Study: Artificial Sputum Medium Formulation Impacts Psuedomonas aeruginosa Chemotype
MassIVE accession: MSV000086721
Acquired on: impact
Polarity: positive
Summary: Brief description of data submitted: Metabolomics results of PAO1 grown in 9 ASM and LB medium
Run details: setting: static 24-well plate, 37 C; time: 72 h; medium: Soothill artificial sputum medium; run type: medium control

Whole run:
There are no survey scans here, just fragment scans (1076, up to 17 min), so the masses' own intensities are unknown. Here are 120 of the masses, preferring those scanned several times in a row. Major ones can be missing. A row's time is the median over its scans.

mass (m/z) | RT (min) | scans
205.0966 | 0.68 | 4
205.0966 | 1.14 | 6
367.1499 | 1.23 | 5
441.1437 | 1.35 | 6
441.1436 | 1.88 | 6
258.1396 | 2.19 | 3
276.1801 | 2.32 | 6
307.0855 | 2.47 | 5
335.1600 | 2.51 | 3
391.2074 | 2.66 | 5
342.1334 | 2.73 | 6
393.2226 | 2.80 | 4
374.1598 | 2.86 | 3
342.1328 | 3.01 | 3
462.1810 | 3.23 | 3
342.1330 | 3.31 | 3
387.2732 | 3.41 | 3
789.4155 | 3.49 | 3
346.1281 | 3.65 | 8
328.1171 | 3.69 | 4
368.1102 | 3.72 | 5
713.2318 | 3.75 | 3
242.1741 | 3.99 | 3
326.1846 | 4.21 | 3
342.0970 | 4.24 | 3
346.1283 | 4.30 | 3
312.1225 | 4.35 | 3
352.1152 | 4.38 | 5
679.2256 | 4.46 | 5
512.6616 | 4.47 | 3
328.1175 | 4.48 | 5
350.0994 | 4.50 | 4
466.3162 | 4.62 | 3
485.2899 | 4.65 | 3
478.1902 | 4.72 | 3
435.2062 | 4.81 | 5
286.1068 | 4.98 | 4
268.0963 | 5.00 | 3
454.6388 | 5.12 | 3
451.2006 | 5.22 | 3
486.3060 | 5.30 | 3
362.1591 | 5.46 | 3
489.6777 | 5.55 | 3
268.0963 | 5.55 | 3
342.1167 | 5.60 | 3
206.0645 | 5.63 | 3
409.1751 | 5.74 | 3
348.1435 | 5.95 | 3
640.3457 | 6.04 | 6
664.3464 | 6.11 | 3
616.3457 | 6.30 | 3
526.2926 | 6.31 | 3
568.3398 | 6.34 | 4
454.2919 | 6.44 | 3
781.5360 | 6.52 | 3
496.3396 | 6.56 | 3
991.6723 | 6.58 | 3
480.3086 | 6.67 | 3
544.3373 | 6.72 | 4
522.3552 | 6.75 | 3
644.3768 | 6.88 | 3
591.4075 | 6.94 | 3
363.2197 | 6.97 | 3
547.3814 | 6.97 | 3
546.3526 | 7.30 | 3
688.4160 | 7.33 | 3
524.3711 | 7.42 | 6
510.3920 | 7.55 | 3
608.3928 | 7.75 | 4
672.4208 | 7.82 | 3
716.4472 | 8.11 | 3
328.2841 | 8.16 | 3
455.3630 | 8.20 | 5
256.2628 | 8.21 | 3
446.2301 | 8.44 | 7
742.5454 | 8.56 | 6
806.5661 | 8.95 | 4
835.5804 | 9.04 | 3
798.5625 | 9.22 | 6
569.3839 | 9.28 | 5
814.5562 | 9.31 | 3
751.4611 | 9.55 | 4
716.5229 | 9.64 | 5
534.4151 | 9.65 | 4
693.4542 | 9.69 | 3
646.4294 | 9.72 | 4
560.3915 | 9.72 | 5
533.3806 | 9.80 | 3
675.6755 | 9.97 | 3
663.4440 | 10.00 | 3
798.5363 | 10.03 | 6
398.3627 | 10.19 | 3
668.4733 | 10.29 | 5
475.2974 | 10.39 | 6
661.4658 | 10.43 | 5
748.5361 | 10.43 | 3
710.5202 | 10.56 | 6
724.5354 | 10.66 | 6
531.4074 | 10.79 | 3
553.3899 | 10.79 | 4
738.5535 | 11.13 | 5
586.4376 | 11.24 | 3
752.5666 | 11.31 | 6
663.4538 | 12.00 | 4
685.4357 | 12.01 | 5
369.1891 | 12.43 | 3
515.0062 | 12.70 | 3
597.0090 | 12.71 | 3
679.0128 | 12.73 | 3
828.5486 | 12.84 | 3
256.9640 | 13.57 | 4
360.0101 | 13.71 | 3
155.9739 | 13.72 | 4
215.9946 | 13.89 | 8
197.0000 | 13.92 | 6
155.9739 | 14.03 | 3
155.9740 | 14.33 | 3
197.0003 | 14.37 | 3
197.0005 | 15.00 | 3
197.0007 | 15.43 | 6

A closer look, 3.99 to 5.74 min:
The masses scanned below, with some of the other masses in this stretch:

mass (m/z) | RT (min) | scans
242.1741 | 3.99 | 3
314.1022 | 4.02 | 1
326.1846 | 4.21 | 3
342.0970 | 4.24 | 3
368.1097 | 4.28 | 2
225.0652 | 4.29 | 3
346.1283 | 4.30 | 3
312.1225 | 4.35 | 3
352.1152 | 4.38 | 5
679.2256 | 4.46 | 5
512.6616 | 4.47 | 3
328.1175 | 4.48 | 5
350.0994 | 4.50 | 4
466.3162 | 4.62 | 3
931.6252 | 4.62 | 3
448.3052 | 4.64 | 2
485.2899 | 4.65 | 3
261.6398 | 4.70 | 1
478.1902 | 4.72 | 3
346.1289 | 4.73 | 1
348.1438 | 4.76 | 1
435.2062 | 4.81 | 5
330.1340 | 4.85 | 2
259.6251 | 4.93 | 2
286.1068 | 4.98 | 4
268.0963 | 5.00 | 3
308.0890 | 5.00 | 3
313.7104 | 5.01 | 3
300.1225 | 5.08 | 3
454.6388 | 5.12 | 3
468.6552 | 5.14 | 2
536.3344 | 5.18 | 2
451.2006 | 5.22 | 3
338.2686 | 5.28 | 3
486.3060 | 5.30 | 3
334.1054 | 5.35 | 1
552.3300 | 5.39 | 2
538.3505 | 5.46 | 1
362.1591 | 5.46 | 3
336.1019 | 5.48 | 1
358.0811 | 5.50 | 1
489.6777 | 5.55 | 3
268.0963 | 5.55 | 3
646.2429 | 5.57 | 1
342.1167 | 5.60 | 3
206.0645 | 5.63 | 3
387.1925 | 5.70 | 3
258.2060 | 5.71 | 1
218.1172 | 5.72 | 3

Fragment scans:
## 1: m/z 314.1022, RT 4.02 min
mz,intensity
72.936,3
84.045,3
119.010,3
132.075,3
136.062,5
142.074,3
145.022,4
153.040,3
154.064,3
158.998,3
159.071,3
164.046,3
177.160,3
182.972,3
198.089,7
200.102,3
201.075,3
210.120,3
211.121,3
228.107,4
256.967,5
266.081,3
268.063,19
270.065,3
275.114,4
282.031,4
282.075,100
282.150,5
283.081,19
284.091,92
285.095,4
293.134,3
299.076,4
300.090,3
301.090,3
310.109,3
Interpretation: Best ion formula, uncertain: C17H16NO5+. Estimated probability 0.62.

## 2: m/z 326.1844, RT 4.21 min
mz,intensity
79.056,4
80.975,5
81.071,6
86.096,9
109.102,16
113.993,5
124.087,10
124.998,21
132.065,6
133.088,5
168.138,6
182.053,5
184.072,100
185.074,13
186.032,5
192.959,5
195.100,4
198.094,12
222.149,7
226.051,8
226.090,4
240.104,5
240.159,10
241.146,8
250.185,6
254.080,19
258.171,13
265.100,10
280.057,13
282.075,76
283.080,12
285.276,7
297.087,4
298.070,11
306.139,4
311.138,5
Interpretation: Fragments with one fitting formula: 132.065 C5H10NO3+, 109.102 C8H13+, 86.096 C5H12N+.

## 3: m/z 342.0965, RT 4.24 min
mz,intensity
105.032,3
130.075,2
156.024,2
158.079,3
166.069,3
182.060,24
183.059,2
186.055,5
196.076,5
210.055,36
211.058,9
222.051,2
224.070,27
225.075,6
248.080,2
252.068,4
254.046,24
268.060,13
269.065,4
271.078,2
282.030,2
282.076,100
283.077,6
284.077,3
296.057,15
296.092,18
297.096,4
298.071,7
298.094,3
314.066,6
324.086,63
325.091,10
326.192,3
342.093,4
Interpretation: Likely formula C18H15NO6 ([M+H]+, ion C18H16NO6+). Estimated probability 0.93.

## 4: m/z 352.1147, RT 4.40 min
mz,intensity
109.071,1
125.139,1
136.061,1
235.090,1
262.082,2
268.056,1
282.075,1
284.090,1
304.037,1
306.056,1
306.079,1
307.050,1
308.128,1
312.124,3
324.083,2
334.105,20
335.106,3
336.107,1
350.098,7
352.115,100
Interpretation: The ion is C18H19NNaO5+. Estimated probability 0.96.

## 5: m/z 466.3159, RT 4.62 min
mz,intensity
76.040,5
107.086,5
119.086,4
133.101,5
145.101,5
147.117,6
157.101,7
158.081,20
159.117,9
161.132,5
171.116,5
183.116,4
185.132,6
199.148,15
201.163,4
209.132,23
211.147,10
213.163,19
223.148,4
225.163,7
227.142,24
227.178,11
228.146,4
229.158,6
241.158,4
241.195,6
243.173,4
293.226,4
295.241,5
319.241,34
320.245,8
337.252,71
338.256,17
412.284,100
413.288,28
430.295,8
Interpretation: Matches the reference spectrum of glycocholic acid. Formula C26H43NO6, ion [M+H]+, structure CC(CCC(O)=NCC(=O)O)C1CCC2C3C(O)CC4CC(O)CCC4(C)C3CC(O)C12C. Class: Lipids and lipid-like molecules > Steroids and steroid derivatives.

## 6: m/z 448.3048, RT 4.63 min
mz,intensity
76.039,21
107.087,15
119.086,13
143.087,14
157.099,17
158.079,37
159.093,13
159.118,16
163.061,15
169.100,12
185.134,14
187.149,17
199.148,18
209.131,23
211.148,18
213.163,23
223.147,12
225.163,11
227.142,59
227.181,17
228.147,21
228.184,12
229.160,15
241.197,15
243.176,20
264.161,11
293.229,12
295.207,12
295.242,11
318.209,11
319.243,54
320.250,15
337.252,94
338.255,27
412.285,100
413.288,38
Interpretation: Elutes with scan 5, and the two masses fit one molecule, C26H43NO6, as [M+H]+ there and [M+H-H2O]+ here. That would make the ion C26H42NO5+.

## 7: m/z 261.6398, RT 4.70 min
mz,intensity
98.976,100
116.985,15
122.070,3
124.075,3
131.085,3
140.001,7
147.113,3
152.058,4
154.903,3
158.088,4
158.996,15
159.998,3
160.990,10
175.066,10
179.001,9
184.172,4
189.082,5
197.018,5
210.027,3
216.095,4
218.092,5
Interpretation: Likely inorganic or metal-containing ion. This scan alone may not settle the call. Estimated probability 0.77.

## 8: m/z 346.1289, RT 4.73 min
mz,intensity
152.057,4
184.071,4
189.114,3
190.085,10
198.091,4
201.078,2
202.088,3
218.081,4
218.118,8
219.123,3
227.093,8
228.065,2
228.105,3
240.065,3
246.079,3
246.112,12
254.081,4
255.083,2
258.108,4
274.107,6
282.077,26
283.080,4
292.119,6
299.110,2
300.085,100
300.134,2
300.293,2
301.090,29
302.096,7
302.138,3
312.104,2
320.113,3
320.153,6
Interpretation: Likely formula C18H19NO6 ([M+H]+, ion C18H20NO6+). Estimated probability 0.76.

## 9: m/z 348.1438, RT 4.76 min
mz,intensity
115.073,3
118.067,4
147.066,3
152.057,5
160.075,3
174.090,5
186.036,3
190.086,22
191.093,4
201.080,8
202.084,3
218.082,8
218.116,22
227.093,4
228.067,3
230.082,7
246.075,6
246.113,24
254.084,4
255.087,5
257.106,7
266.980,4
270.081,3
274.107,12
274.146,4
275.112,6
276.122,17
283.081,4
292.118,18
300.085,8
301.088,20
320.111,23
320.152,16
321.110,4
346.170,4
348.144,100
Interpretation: Likely formula C18H21NO6 ([M+H]+, ion C18H22NO6+). Estimated probability 0.74.
Ranked candidates for C18H21NO6 [M+H]+:
COC(=O)COc1ccc2c(=O)c(C)c(N3CCOCC3)oc2c1C, p=8%
Cavinine, COc1c2c(cc3c1OCO3)C13C(O)CN(C2)C1CC(OC)C1OC13, p=8%
CCOC(=O)C12OC34N(CCCC3(CC)C1=O)C(=O)CC41C=COC21, p=3%
not listed, p=81%

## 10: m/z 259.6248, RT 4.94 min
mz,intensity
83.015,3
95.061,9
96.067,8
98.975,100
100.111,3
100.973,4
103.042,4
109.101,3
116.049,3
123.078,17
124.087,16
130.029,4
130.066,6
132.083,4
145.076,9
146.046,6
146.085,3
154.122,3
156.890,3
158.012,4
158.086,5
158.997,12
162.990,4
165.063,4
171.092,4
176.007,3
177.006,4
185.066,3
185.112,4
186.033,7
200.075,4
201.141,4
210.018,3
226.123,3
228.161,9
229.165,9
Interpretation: Unknown.

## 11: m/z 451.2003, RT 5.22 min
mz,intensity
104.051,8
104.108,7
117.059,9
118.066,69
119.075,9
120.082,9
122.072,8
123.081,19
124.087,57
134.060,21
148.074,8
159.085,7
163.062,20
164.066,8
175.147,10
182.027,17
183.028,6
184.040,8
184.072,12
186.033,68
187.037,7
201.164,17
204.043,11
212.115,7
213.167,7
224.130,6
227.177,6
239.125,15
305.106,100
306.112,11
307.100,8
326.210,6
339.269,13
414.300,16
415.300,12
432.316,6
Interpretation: Fragments with one fitting formula: 120.082 C8H10N+, 118.066 C8H8N+.

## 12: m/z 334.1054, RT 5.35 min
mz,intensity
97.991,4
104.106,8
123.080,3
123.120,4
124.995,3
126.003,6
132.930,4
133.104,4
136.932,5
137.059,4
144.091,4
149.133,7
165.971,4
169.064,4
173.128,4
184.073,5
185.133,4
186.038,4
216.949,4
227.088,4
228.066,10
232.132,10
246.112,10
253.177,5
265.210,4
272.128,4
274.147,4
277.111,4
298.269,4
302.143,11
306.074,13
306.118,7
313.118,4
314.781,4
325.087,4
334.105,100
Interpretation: Losses from the precursor: C2H4 to 306.074. Fragments with one fitting formula: 149.133 C11H17+.

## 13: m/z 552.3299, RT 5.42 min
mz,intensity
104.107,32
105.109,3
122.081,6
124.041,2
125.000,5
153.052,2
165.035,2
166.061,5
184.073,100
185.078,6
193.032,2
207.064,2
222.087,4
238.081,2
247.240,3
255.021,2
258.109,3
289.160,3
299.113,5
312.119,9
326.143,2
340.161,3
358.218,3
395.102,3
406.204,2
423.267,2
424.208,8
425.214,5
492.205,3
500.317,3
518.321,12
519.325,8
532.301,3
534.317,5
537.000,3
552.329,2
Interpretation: Tentatively the lipid LPC 18:2;O2 (C26H50NO9P, [M+H]+). Estimated probability 0.89.

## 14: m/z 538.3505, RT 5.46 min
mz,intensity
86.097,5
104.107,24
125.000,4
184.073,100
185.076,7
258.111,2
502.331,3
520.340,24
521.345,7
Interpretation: Likely formula C26H52NO8P ([M+H]+, ion C26H53NO8P+). Estimated probability 0.97. Likely class: Glycerophospholipids.

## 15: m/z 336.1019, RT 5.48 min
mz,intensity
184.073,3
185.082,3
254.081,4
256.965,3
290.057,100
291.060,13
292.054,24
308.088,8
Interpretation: Candidate ion formulas, none certain: C15H18N3O4S+, score 0.09.

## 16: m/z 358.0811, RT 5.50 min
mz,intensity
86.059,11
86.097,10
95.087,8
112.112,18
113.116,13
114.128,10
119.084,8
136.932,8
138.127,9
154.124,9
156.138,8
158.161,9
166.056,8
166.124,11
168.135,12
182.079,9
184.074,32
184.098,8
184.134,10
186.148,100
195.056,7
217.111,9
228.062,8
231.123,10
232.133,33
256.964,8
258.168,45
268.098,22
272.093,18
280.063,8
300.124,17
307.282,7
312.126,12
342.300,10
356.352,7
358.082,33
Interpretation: Fragments with one fitting formula: 138.127 C9H16N+, 114.128 C7H16N+, 112.112 C7H14N+, 86.097 C5H12N+, 86.059 C4H8NO+.

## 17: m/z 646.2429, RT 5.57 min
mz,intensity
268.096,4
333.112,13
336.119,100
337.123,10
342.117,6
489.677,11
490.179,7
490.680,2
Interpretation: Candidate ion formulas, none certain: C39H36NO8+, score 0.11.

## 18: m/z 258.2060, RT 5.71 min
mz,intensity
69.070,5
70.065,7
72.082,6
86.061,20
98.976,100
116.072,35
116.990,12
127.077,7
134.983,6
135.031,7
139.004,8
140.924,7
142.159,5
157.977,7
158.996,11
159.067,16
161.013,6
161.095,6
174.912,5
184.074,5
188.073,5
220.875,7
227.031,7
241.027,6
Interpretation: Best ion formula, uncertain: C14H28NO3+. Some main peaks are unassigned, so the spectrum may be mixed.

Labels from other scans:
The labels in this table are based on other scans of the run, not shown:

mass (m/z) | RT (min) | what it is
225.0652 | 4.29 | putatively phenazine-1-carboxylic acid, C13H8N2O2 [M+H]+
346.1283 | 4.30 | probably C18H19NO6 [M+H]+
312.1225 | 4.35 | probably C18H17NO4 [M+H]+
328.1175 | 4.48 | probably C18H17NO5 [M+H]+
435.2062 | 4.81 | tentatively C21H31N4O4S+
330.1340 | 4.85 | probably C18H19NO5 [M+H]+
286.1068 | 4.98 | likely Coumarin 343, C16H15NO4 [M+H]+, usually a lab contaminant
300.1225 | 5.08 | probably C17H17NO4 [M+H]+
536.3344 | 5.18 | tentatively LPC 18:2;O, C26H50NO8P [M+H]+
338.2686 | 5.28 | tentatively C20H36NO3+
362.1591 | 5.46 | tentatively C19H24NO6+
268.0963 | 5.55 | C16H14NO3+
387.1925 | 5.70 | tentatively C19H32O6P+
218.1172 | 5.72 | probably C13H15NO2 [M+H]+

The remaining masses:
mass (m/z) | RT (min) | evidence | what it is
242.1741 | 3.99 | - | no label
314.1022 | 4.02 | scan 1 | tentatively C17H16NO5+
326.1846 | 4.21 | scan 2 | no label
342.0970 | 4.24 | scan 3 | probably C18H15NO6 [M+H]+
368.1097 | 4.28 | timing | probably [M+Na]+ of the molecule that gives 346.1283 (C18H19NO6)
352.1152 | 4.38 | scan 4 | C18H19NNaO5+
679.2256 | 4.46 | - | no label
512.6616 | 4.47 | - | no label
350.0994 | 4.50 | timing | probably [M+Na]+ of the molecule that gives 328.1175 (C18H17NO5)
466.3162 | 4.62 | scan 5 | putatively glycocholic acid, C26H43NO6 [M+H]+
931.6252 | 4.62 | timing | probably [2M+H]+ of the molecule that gives 466.3162 (putatively glycocholic acid)
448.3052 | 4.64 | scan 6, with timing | probably [M+H-H2O]+ of the molecule that gives 466.3162 (putatively glycocholic acid)
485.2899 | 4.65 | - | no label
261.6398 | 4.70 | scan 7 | probably an inorganic or metal-containing ion
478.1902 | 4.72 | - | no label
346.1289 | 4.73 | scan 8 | probably C18H19NO6 [M+H]+
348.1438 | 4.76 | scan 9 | probably C18H21NO6 [M+H]+
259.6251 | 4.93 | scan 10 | no label
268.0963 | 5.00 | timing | probably [M+H-H2O]+ of the molecule that gives 286.1068 (likely Coumarin 343), usually a lab contaminant
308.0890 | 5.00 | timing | probably [M+Na]+ of the molecule that gives 286.1068 (likely Coumarin 343), usually a lab contaminant
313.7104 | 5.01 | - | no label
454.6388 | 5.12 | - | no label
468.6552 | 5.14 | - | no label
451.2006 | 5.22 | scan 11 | no label
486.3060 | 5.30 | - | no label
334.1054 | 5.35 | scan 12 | no label
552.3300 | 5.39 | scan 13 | tentatively LPC 18:2;O2, C26H50NO9P [M+H]+
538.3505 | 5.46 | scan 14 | probably C26H52NO8P [M+H]+
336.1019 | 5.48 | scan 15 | no label
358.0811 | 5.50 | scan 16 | no label
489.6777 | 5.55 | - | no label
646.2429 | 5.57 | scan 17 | no label
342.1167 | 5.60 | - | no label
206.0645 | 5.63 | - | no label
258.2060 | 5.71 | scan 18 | tentatively C14H28NO3+ (the spectrum may be mixed)

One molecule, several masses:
- At 4.30 min, 2 masses probably come from one molecule, C18H19NO6: 346.1283 [M+H]+ and 368.1097 [M+Na]+.
- At 4.48 min, 2 masses probably come from one molecule, C18H17NO5: 328.1175 [M+H]+ and 350.0994 [M+Na]+.
- At 4.62 min, 3 masses probably come from one molecule, putatively glycocholic acid (C26H43NO6): 466.3162 [M+H]+, 448.3052 [M+H-H2O]+ and 931.6252 [2M+H]+.
- At 4.98 min, 3 masses probably come from one molecule, likely Coumarin 343 (C16H15NO4), usually a lab contaminant: 286.1068 [M+H]+, 308.0890 [M+Na]+ and 268.0963 [M+H-H2O]+.